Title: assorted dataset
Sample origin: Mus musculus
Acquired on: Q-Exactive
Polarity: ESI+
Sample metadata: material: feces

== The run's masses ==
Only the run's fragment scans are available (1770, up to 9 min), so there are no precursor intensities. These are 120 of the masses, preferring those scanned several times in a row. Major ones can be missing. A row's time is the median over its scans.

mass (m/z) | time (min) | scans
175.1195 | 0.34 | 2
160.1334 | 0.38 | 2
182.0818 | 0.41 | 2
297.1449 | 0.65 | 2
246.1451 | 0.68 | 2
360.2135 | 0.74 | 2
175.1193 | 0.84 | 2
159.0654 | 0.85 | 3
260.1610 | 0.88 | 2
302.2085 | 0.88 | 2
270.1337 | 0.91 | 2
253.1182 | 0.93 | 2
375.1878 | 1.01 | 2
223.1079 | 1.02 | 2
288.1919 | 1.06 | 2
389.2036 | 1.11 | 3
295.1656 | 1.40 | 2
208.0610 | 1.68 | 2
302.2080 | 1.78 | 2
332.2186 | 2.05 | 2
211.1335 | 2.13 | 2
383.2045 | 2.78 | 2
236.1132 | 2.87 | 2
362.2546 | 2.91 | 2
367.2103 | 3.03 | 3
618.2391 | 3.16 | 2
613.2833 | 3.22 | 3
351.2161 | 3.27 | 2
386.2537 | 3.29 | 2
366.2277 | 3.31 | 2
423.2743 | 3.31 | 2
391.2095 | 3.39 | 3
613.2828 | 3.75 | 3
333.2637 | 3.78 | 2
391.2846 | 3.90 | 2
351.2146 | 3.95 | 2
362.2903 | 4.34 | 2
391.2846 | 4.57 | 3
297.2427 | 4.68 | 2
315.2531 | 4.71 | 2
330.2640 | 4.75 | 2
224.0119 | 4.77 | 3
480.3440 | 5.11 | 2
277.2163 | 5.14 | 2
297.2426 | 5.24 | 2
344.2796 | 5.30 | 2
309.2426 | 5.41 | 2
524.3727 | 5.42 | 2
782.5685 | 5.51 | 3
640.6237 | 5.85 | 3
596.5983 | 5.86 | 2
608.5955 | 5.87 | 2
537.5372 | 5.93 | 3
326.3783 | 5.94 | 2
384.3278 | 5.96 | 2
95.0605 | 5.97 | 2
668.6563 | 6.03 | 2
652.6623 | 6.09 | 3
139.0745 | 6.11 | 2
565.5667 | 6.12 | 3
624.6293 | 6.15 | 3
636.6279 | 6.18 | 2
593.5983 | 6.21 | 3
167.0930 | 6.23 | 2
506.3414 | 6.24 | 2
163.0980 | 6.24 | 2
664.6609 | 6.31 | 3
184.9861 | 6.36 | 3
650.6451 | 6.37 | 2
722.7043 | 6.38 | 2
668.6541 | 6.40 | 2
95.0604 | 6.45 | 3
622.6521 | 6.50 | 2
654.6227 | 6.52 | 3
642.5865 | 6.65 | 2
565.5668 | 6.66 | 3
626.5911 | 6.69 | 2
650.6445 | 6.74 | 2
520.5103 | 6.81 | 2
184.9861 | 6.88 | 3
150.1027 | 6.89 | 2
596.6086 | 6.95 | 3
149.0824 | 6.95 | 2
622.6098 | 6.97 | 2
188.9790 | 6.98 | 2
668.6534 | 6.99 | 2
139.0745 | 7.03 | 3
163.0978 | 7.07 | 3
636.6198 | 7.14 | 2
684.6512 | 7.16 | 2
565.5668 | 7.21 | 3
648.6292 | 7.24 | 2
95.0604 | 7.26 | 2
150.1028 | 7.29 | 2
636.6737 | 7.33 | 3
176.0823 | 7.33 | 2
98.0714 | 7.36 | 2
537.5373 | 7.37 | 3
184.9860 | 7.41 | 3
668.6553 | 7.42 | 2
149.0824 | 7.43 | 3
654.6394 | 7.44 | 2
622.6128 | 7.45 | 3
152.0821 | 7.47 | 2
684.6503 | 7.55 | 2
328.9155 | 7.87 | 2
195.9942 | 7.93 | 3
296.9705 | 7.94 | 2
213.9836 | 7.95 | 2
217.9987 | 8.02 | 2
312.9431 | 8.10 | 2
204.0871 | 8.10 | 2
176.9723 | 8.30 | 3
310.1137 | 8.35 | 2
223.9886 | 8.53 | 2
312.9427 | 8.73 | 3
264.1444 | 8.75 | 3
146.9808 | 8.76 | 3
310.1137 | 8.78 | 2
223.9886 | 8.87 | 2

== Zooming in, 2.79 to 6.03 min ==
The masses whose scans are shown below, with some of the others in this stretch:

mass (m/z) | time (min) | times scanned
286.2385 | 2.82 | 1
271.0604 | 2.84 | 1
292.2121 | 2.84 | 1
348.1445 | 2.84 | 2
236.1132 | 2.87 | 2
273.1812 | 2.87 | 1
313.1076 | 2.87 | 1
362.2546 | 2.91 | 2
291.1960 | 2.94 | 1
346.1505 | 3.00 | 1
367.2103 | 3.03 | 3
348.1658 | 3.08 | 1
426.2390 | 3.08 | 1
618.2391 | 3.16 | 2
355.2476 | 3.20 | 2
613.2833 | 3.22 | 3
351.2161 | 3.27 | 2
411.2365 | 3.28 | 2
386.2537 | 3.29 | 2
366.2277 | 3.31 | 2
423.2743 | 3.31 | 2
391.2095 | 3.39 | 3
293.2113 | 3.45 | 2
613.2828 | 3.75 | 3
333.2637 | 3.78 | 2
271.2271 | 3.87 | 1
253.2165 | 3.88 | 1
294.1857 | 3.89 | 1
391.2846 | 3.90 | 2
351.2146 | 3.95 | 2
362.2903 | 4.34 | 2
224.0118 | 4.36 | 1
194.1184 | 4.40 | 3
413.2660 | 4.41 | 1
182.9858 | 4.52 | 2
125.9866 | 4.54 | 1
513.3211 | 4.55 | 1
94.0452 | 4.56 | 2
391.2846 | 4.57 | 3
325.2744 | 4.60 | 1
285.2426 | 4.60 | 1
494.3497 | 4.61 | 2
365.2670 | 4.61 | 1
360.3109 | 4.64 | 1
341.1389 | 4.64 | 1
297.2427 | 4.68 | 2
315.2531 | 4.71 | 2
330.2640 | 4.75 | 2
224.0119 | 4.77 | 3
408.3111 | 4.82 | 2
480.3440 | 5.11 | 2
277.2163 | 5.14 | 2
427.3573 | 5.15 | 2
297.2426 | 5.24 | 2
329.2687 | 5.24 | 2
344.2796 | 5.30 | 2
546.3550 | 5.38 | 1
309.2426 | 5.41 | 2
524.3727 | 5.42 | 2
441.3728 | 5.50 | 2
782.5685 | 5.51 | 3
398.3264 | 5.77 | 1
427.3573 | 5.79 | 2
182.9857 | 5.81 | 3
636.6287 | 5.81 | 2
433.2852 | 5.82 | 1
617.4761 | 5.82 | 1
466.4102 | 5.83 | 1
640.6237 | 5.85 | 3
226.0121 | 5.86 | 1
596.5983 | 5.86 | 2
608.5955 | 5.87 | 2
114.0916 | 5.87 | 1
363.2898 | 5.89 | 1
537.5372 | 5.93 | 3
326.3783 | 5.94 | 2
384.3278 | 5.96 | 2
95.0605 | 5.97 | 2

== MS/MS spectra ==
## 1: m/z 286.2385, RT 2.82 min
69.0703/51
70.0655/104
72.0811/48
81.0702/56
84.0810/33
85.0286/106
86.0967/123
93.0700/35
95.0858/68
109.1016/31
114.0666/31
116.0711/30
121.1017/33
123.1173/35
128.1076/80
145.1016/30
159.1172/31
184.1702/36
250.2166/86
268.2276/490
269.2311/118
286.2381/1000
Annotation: Likely formula C16H31NO3 ([M+H]+, ion C16H32NO3+). Estimated probability 0.83.
Structure candidates for C16H31NO3 [M+H]+, most likely first:
- CC1NC(CCCCCCCCCC(=O)O)CCC1O (in silico): 0.13
- not listed: 0.87
Assigned peaks:
- 286.2381 precursor
- 268.2276 C16H30NO2+
- 250.2166 C16H28NO+
- 184.1702 C11H22NO+
- 145.1016 C11H13+
- 128.1076 C7H14NO+
- 123.1173 C9H15+
- 121.1017 C9H13+
- 116.0711 C5H10NO2+
- 109.1016 C8H13+
- 95.0858 C7H11+
- 93.0700 C7H9+
- 86.0967 C5H12N+
- 85.0286 C4H5O2+
- 84.0810 C5H10N+
- 81.0702 C6H9+
- 72.0811 C4H10N+
- 70.0655 C4H8N+
- 69.0703 C5H9+

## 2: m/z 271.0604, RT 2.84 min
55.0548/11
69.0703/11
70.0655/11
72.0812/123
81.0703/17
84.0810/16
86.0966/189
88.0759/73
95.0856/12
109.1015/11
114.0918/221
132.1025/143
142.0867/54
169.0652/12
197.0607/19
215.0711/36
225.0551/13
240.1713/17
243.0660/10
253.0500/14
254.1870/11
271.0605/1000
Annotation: Small ions: 142.0867 C7H12NO2+, 132.1025 C6H14NO2+, 114.0918 C6H12NO+, 88.0759 C4H10NO+, 86.0966 C5H12N+, 84.0810 C5H10N+, 72.0812 C4H10N+. Commonly read as 86.0966 (leucine or isoleucine immonium), though other structures fit.

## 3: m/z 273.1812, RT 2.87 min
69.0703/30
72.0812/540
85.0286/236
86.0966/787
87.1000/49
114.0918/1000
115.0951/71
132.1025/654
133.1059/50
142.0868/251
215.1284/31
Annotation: Composition C13H25N2O4+; not identified further. Estimated probability 1.00. Class: Carboxylic acids and derivatives.
Assigned peaks:
- 142.0868 C7H12NO2+
- 132.1025 C6H14NO2+
- 114.0918 C6H12NO+
- 86.0966 C5H12N+
- 85.0286 C4H5O2+
- 72.0812 C4H10N+

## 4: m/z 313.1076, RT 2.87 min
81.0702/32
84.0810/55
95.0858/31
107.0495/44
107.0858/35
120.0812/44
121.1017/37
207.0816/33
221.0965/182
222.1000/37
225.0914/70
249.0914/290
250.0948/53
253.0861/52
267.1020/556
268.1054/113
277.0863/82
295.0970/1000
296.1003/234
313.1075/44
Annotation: Likely formula C18H16O5 ([M+H]+, ion C18H17O5+). Estimated probability 0.86.
Assigned peaks:
- 313.1075 precursor
- 295.0970 C18H15O4+
- 277.0863 C18H13O3+
- 267.1020 C17H15O3+
- 253.0861 C16H13O3+
- 249.0914 C17H13O2+
- 225.0914 C15H13O2+
- 221.0965 C16H13O+
- 107.0495 C7H7O+

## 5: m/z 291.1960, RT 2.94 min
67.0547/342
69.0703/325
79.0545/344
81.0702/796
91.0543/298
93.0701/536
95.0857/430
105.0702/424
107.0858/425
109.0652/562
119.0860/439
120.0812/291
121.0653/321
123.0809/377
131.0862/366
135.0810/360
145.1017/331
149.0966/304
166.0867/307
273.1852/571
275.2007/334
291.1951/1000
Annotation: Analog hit: FA 18:3;O2 | [M+H-H2O]+ | delta -2.0157 | -H2. That gives C18H27O3+. The link is tentative.
Assigned peaks:
- 291.1951 precursor
- 273.1852 C18H25O2+
- 149.0966 C10H13O+
- 145.1017 C11H13+
- 135.0810 C9H11O+
- 131.0862 C10H11+
- 123.0809 C8H11O+
- 121.0653 C8H9O+
- 119.0860 C9H11+
- 109.0652 C7H9O+
- 107.0858 C8H11+
- 105.0702 C8H9+
- 95.0857 C7H11+
- 93.0701 C7H9+
- 91.0543 C7H7+
- 81.0702 C6H9+
- 79.0545 C6H7+
- 69.0703 C5H9+
- 67.0547 C5H7+

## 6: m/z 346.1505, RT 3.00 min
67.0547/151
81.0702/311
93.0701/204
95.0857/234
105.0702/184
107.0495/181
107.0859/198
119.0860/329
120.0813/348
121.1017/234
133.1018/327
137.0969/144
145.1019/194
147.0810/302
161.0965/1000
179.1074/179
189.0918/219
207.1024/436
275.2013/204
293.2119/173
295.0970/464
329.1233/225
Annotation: Composition C15H24NO8+; not identified further. Estimated probability 0.96.
Assigned peaks:
- 329.1233 C15H21O8+
- 207.1024 C12H15O3+
- 189.0918 C12H13O2+
- 179.1074 C11H15O2+
- 161.0965 C11H13O+
- 147.0810 C10H11O+
- 145.1019 C11H13+
- 137.0969 C9H13O+
- 133.1018 C10H13+
- 121.1017 C9H13+
- 119.0860 C9H11+
- 107.0859 C8H11+
- 107.0495 C7H7O+
- 105.0702 C8H9+
- 95.0857 C7H11+
- 93.0701 C7H9+
- 81.0702 C6H9+
- 67.0547 C5H7+

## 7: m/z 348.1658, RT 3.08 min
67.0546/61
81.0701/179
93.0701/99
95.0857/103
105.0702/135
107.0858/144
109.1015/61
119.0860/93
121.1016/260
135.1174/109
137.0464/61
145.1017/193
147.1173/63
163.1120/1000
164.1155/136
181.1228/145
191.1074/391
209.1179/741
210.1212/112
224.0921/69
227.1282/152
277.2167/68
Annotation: Likely formula C15H22O8 ([M+NH4]+, ion C15H26NO8+). Estimated probability 0.95.
Assigned peaks:
- 227.1282 C12H19O4+
- 209.1179 C12H17O3+
- 191.1074 C12H15O2+
- 181.1228 C11H17O2+
- 163.1120 C11H15O+
- 147.1173 C11H15+
- 145.1017 C11H13+
- 135.1174 C10H15+
- 121.1016 C9H13+
- 119.0860 C9H11+
- 109.1015 C8H13+
- 107.0858 C8H11+
- 105.0702 C8H9+
- 95.0857 C7H11+
- 93.0701 C7H9+
- 81.0701 C6H9+
- 67.0546 C5H7+

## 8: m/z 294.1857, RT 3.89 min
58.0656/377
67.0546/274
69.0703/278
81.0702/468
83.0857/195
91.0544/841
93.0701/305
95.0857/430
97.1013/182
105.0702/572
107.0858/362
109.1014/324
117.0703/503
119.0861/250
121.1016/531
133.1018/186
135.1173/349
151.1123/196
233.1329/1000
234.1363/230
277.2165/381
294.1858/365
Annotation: Tentative composition C20H24NO+. Estimated probability 0.72.
Structure candidates for C20H23NO [M+H]+, most likely first:
- Amitriptylinoxide, C[N+](C)([O-])CCC=C1c2ccccc2CCc2ccccc21: 0.17
- not listed: 0.83
Assigned peaks:
- 294.1858 precursor
- 233.1329 C18H17+
- 151.1123 C10H15O+
- 135.1173 C10H15+
- 133.1018 C10H13+
- 121.1016 C9H13+
- 119.0861 C9H11+
- 117.0703 C9H9+
- 109.1014 C8H13+
- 107.0858 C8H11+
- 105.0702 C8H9+
- 97.1013 C7H13+
- 95.0857 C7H11+
- 93.0701 C7H9+
- 91.0544 C7H7+
- 83.0857 C6H11+
- 81.0702 C6H9+
- 69.0703 C5H9+
- 67.0546 C5H7+
- 58.0656 C3H8N+

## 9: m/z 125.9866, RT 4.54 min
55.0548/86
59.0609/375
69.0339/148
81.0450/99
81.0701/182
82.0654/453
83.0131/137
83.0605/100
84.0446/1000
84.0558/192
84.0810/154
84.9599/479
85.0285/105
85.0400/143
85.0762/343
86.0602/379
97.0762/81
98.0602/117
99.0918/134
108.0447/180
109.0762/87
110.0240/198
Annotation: Unassigned.

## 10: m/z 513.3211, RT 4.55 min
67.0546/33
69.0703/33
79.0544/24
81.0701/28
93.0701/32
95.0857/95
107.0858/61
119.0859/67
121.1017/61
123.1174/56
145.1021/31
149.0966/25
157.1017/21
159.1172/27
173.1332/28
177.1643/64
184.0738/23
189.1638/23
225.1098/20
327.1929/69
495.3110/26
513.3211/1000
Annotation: Tentative composition C31H45O6+. Estimated probability 0.80.
Assigned peaks:
- 513.3211 precursor
- 495.3110 C31H43O5+
- 189.1638 C14H21+
- 177.1643 C13H21+
- 173.1332 C13H17+
- 159.1172 C12H15+
- 157.1017 C12H13+
- 149.0966 C10H13O+
- 145.1021 C11H13+
- 123.1174 C9H15+
- 121.1017 C9H13+
- 119.0859 C9H11+
- 107.0858 C8H11+
- 95.0857 C7H11+
- 93.0701 C7H9+
- 81.0701 C6H9+
- 79.0544 C6H7+
- 69.0703 C5H9+
- 67.0546 C5H7+

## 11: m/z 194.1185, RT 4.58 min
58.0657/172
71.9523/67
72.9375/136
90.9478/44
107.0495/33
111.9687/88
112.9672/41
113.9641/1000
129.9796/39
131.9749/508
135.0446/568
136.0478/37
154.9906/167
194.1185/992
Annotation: Tentative composition C11H16NO2+. This scan alone may not settle the call. Some main peaks are unassigned, so the spectrum may be mixed.

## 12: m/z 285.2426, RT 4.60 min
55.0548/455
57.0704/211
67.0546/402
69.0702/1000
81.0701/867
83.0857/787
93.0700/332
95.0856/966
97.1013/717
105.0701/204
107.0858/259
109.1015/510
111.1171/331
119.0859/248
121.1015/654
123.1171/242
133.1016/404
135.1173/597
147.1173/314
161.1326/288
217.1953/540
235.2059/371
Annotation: Composition C17H33O3+; not identified further. Estimated probability 1.00. Class: Fatty Acyls.
Assigned peaks:
- 235.2059 C16H27O+
- 217.1953 C16H25+
- 147.1173 C11H15+
- 135.1173 C10H15+
- 133.1016 C10H13+
- 123.1171 C9H15+
- 121.1015 C9H13+
- 119.0859 C9H11+
- 111.1171 C8H15+
- 109.1015 C8H13+
- 107.0858 C8H11+
- 105.0701 C8H9+
- 97.1013 C7H13+
- 95.0856 C7H11+
- 93.0700 C7H9+
- 83.0857 C6H11+
- 81.0701 C6H9+
- 69.0702 C5H9+
- 67.0546 C5H7+
- 57.0704 C4H9+
- 55.0548 C4H7+

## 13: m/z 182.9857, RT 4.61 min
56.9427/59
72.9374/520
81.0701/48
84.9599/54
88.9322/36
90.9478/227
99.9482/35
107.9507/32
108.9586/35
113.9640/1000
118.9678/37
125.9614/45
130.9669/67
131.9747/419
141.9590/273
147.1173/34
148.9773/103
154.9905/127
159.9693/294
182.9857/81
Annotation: Likely inorganic or metal-containing ion. Estimated probability 0.80.

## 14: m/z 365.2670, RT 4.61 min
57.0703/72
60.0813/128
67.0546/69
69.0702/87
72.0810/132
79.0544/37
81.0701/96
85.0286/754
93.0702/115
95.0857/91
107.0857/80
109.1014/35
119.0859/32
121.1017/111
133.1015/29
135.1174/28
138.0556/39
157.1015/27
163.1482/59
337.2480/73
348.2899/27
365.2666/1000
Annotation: Likely formula C20H38O4 ([M+Na]+, ion C20H38NaO4+). This ion alone may not settle the call. Estimated probability 0.76.
Assigned peaks:
- 365.2666 precursor
- 163.1482 C12H19+
- 121.1017 C9H13+
- 119.0859 C9H11+
- 109.1014 C8H13+
- 107.0857 C8H11+
- 95.0857 C7H11+
- 93.0702 C7H9+
- 85.0286 C4H5O2+
- 81.0701 C6H9+
- 79.0544 C6H7+
- 69.0702 C5H9+
- 67.0546 C5H7+
- 57.0703 C4H9+

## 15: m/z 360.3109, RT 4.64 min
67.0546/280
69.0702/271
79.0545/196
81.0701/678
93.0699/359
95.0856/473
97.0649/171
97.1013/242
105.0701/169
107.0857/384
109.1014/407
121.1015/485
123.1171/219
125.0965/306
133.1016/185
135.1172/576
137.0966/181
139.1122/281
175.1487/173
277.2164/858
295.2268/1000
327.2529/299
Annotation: Appears at about the same time as scan 14, and together they fit one molecule, C20H38O4, as [M+Na]+ there and [M+NH4]+ here. So this ion is probably C20H42NO4+.
Assigned peaks:
- 175.1487 C13H19+
- 139.1122 C9H15O+
- 137.0966 C9H13O+
- 135.1172 C10H15+
- 133.1016 C10H13+
- 125.0965 C8H13O+
- 123.1171 C9H15+
- 121.1015 C9H13+
- 109.1014 C8H13+
- 107.0857 C8H11+
- 105.0701 C8H9+
- 97.1013 C7H13+
- 97.0649 C6H9O+
- 95.0856 C7H11+
- 93.0699 C7H9+
- 81.0701 C6H9+
- 79.0545 C6H7+
- 69.0702 C5H9+
- 67.0546 C5H7+

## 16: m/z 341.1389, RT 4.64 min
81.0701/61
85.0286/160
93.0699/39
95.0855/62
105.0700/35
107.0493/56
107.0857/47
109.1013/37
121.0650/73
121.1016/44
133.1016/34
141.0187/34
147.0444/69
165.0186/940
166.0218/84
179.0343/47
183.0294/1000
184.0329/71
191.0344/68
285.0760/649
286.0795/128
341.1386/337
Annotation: [M+H]+ of C20H20O5; probably 6-Prenylnaringenin, CC(C)=CCc1c(O)cc2c(c1O)C(=O)CC(c1ccc(O)cc1)O2 or a near isomer. Estimated probability 0.88. Class: Flavonoids.
Assigned peaks:
- 341.1386 precursor
- 285.0760 C16H13O5+
- 191.0344 C10H7O4+
- 183.0294 C8H7O5+
- 179.0343 C9H7O4+
- 165.0186 C8H5O4+
- 147.0444 C9H7O2+
- 121.1016 C9H13+
- 121.0650 C8H9O+
- 107.0857 C8H11+
- 107.0493 C7H7O+
- 95.0855 C7H11+
- 85.0286 C4H5O2+
- 81.0701 C6H9+

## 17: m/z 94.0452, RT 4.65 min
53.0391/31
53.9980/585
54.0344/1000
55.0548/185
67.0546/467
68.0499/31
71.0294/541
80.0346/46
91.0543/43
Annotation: No confident match or formula.

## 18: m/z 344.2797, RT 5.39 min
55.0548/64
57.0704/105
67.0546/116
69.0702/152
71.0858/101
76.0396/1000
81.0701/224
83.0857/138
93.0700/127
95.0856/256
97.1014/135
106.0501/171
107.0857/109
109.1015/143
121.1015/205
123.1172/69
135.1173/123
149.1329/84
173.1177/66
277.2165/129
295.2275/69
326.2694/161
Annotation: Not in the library, but it fragments like 3-hydroxytetradecanoyl glycine (CCCCCCCCCCCC(O)CC(=O)NCC(=O)O) offset by +42.0470 = +C3H6. So [M+H]+ of C19H37NO4. Likely change: C3H6 more (longer chain). The scaffold is a hypothesis.
Assigned peaks:
- 326.2694 C19H36NO3+
- 149.1329 C11H17+
- 135.1173 C10H15+
- 123.1172 C9H15+
- 121.1015 C9H13+
- 109.1015 C8H13+
- 107.0857 C8H11+
- 97.1014 C7H13+
- 95.0856 C7H11+
- 93.0700 C7H9+
- 83.0857 C6H11+
- 81.0701 C6H9+
- 76.0396 C2H6NO2+
- 71.0858 C5H11+
- 69.0702 C5H9+
- 67.0546 C5H7+
- 57.0704 C4H9+
- 55.0548 C4H7+

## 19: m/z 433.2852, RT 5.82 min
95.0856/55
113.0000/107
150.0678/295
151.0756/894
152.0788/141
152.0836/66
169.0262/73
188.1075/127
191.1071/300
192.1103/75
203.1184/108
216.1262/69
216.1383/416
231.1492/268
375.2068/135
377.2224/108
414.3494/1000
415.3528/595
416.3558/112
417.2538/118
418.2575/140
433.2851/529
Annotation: Composition C28H37N2O2+; not identified further. This scan alone may not settle the call. Estimated probability 0.93.
Assigned peaks:
- 433.2851 precursor
- 417.2538 C27H33N2O2+
- 377.2224 C24H29N2O2+
- 375.2068 C24H27N2O2+
- 231.1492 C14H19N2O+
- 216.1383 C14H18NO+
- 203.1184 C12H15N2O+
- 191.1071 C12H15O2+
- 188.1075 C12H14NO+
- 151.0756 C9H11O2+
- 150.0678 C9H10O2+•
- 95.0856 C7H11+

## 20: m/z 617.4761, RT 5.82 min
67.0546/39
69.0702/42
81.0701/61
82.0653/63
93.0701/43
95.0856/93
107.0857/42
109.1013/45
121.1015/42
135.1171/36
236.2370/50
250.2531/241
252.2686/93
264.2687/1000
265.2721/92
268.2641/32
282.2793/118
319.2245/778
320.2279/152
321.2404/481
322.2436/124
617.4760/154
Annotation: Tentative composition C36H66NaO6+. This scan alone may not settle the call. Some main peaks are unassigned, so the spectrum may be mixed.

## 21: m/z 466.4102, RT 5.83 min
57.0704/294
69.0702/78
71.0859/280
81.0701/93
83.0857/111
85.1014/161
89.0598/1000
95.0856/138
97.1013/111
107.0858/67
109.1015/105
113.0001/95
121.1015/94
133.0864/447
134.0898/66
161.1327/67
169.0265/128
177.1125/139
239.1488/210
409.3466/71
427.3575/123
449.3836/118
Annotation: [M+NH4]+ of C25H52O6; a weak lead is CCCCCCCCCCCCCCCOCCOCCOCCOCCOCCO or something close to it. Estimated probability 0.51. Class: Organooxygen compounds.
Assigned peaks:
- 449.3836 C25H53O6+
- 239.1488 C10H23O6+
- 161.1327 C12H17+
- 121.1015 C9H13+
- 109.1015 C8H13+
- 107.0858 C8H11+
- 97.1013 C7H13+
- 95.0856 C7H11+
- 85.1014 C6H13+
- 83.0857 C6H11+
- 81.0701 C6H9+
- 71.0859 C5H11+
- 69.0702 C5H9+
- 57.0704 C4H9+

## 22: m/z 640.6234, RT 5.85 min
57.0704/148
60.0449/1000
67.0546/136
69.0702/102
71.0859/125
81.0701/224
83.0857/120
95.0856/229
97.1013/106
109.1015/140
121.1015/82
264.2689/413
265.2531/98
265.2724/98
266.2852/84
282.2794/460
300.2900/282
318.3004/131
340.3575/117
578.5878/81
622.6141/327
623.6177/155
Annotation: A weak lead: Cer 40:0;O3, C40H81NO4, [M+H]+. Estimated probability 0.51.
Assigned peaks:
- 622.6141 C40H80NO3+
- 578.5878 C38H76NO2+
- 340.3575 C22H46NO+
- 318.3004 C18H40NO3+
- 300.2900 C18H38NO2+
- 282.2794 C18H36NO+
- 266.2852 C18H36N+
- 265.2531 C18H33O+
- 264.2689 C18H34N+
- 121.1015 C9H13+
- 109.1015 C8H13+
- 97.1013 C7H13+
- 95.0856 C7H11+
- 83.0857 C6H11+
- 81.0701 C6H9+
- 71.0859 C5H11+
- 69.0702 C5H9+
- 67.0546 C5H7+
- 60.0449 C2H6NO+
- 57.0704 C4H9+

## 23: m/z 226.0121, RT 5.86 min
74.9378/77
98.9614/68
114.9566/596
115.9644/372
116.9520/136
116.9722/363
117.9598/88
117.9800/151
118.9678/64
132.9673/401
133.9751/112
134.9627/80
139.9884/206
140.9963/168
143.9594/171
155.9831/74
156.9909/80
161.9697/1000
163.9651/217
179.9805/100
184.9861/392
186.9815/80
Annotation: Likely inorganic or metal-containing ion. Estimated probability 0.80.

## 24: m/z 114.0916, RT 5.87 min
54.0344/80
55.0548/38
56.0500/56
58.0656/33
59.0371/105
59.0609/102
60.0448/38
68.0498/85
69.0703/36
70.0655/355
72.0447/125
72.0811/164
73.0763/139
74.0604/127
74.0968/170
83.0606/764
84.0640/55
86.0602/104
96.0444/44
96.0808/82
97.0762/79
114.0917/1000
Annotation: Likely formula C6H11NO ([M+H]+, ion C6H12NO+). Estimated probability 0.76.
Structure candidates for C6H11NO [M+H]+, most likely first:
- Caprolactam, OC1=NCCCCC1: 0.48
- 3-iminohexan-2-one, CCCC(=N)C(C)=O: 0.06
- not listed: 0.46
Assigned peaks:
- 114.0917 precursor
- 96.0808 C6H10N+
- 86.0602 C4H8NO+
- 74.0604 C3H8NO+
- 72.0811 C4H10N+
- 72.0447 C3H6NO+
- 70.0655 C4H8N+
- 69.0703 C5H9+
- 68.0498 C4H6N+
- 60.0448 C2H6NO+
- 58.0656 C3H8N+
- 56.0500 C3H6N+
- 55.0548 C4H7+
- 54.0344 C3H4N+

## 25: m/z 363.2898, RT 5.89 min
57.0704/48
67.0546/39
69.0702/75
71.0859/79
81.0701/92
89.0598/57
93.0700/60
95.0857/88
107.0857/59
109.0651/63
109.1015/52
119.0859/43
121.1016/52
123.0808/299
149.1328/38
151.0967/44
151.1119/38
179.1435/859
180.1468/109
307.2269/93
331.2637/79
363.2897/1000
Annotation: [M+H]+ of C23H38O3; a weak lead is methyl 11-(3,4-dimethyl-5-pentylfuran-2-yl)undec-10-enoate, CCCCCc1oc(C=CCCCCCCCCC(=O)OC)c(C)c1C or something close to it. Estimated probability 0.57. Class: Fatty Acyls.
Assigned peaks:
- 363.2897 precursor
- 331.2637 C22H35O2+
- 307.2269 C19H31O3+
- 179.1435 C12H19O+
- 151.1119 C10H15O+
- 149.1328 C11H17+
- 123.0808 C8H11O+
- 121.1016 C9H13+
- 119.0859 C9H11+
- 109.1015 C8H13+
- 109.0651 C7H9O+
- 107.0857 C8H11+
- 95.0857 C7H11+
- 93.0700 C7H9+
- 81.0701 C6H9+
- 71.0859 C5H11+
- 69.0702 C5H9+
- 67.0546 C5H7+
- 57.0704 C4H9+

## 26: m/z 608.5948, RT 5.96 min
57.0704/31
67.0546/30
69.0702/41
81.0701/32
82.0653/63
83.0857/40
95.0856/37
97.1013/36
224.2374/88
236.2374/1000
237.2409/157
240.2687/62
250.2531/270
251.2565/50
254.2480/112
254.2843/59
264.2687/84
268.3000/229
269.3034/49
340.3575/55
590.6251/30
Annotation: Likely formula C39H77NO3 ([M+H]+, ion C39H78NO3+). Estimated probability 0.93. Class: Sphingolipids.
Assigned peaks:
- 340.3575 C22H46NO+
- 268.3000 C18H38N+
- 264.2687 C18H34N+
- 254.2843 C17H36N+
- 254.2480 C16H32NO+
- 250.2531 C17H32N+
- 240.2687 C16H34N+
- 236.2374 C16H30N+
- 224.2374 C15H30N+
- 82.0653 C5H8N+
- 69.0702 C5H9+

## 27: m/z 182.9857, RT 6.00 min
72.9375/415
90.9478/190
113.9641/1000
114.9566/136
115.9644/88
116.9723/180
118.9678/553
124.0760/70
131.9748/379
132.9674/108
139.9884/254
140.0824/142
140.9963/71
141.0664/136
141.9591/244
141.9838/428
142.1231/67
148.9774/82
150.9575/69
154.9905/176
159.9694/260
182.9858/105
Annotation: Likely inorganic or metal-containing ion. Estimated probability 0.80.

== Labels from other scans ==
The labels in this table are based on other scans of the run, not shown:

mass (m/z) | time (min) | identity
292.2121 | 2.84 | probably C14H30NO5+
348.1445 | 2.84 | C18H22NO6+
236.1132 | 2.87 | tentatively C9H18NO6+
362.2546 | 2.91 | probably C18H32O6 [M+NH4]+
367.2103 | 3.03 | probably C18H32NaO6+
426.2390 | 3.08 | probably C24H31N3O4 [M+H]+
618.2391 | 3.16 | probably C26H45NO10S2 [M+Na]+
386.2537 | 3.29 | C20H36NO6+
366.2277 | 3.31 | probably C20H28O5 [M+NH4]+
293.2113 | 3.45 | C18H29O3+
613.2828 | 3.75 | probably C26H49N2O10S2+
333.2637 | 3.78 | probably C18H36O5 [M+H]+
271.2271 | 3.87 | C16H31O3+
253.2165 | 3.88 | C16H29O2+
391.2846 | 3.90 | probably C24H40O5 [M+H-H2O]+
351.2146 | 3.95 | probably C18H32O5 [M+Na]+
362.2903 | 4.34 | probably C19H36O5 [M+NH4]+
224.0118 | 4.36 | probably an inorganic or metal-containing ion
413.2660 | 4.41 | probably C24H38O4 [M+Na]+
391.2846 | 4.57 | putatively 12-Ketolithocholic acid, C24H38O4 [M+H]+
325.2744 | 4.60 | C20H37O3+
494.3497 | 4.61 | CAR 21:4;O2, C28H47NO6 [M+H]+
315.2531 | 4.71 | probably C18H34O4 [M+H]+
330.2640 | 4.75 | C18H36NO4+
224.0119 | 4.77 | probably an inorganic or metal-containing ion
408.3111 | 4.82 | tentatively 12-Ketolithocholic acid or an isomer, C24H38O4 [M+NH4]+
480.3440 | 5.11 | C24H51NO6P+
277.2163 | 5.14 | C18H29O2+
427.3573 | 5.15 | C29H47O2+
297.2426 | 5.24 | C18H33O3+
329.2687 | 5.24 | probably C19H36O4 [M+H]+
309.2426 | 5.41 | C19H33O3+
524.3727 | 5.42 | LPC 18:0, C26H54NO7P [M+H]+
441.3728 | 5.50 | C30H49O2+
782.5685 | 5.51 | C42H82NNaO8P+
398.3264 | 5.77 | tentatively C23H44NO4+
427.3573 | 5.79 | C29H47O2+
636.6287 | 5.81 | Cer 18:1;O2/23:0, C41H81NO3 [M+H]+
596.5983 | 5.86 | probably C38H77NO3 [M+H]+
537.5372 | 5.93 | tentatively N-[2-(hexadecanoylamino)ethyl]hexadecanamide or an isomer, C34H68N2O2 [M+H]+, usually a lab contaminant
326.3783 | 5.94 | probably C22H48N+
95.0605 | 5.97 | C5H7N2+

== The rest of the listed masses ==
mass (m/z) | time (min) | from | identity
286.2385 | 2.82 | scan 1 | probably C16H31NO3 [M+H]+
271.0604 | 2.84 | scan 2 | unassigned
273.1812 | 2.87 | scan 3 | C13H25N2O4+
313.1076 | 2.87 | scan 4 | probably C18H16O5 [M+H]+
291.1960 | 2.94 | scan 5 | C18H27O3+
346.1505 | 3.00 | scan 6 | C15H24NO8+
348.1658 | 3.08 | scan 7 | probably C15H22O8 [M+NH4]+
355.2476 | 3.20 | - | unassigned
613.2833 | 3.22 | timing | probably [M+NH4]+ of the molecule that gives 618.2391 (C26H45NO10S2)
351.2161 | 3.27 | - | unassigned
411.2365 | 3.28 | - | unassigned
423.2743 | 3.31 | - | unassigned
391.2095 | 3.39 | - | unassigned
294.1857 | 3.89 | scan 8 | tentatively C20H24NO+
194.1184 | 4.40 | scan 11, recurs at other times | tentatively C11H16NO2+ (the spectrum may be mixed) (perhaps background, or a peak's tail)
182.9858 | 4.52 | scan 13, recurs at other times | probably an inorganic or metal-containing ion (perhaps background, or a peak's tail)
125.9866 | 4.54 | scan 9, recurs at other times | unassigned (perhaps background, or a peak's tail)
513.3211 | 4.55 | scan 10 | tentatively C31H45O6+
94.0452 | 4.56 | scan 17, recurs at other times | unassigned (perhaps background, or a peak's tail)
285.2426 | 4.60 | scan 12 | C17H33O3+
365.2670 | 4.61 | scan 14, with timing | probably [M+Na]+ of the molecule that gives 360.3109 (C20H38O4)
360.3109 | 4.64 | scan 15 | probably C20H38O4 [M+NH4]+
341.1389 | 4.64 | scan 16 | likely 6-Prenylnaringenin or an isomer, C20H20O5 [M+H]+
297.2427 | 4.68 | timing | probably [M+H-H2O]+ of the molecule that gives 315.2531 (C18H34O4)
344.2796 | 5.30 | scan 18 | probably C19H37NO4 [M+H]+
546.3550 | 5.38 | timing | probably [M+Na]+ of the molecule that gives 524.3727 (LPC 18:0)
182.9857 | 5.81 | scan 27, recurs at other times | probably an inorganic or metal-containing ion (perhaps background, or a peak's tail)
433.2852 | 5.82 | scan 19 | probably C28H37N2O2+
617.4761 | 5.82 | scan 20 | tentatively C36H66NaO6+ (the spectrum may be mixed)
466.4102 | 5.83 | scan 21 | tentatively CCCCCCCCCCCCCCCOCCOCCOCCOCCOCCO or an isomer, C25H52O6 [M+NH4]+, usually a lab contaminant
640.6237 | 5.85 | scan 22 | tentatively Cer 40:0;O3, C40H81NO4 [M+H]+
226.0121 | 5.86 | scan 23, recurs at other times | probably an inorganic or metal-containing ion (perhaps background, or a peak's tail)
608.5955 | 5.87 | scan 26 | probably C39H77NO3 [M+H]+
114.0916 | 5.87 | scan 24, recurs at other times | probably C6H11NO [M+H]+ (perhaps background, or a peak's tail)
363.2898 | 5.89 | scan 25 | tentatively methyl 11-(3,4-dimethyl-5-pentylfuran-2-yl)undec-10-enoate or an isomer, C23H38O3 [M+H]+
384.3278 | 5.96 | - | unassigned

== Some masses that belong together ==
- At 3.16 min, 2 masses probably come from one molecule, C26H45NO10S2: 618.2391 [M+Na]+ and 613.2833 [M+NH4]+.
- At 4.64 min, 2 masses probably come from one molecule, C20H38O4: 360.3109 [M+NH4]+ and 365.2670 [M+Na]+.
- At 4.71 min, 2 masses probably come from one molecule, C18H34O4: 315.2531 [M+H]+ and 297.2427 [M+H-H2O]+.
- At 5.42 min, 2 masses probably come from one molecule, LPC 18:0 (C26H54NO7P): 524.3727 [M+H]+ and 546.3550 [M+Na]+.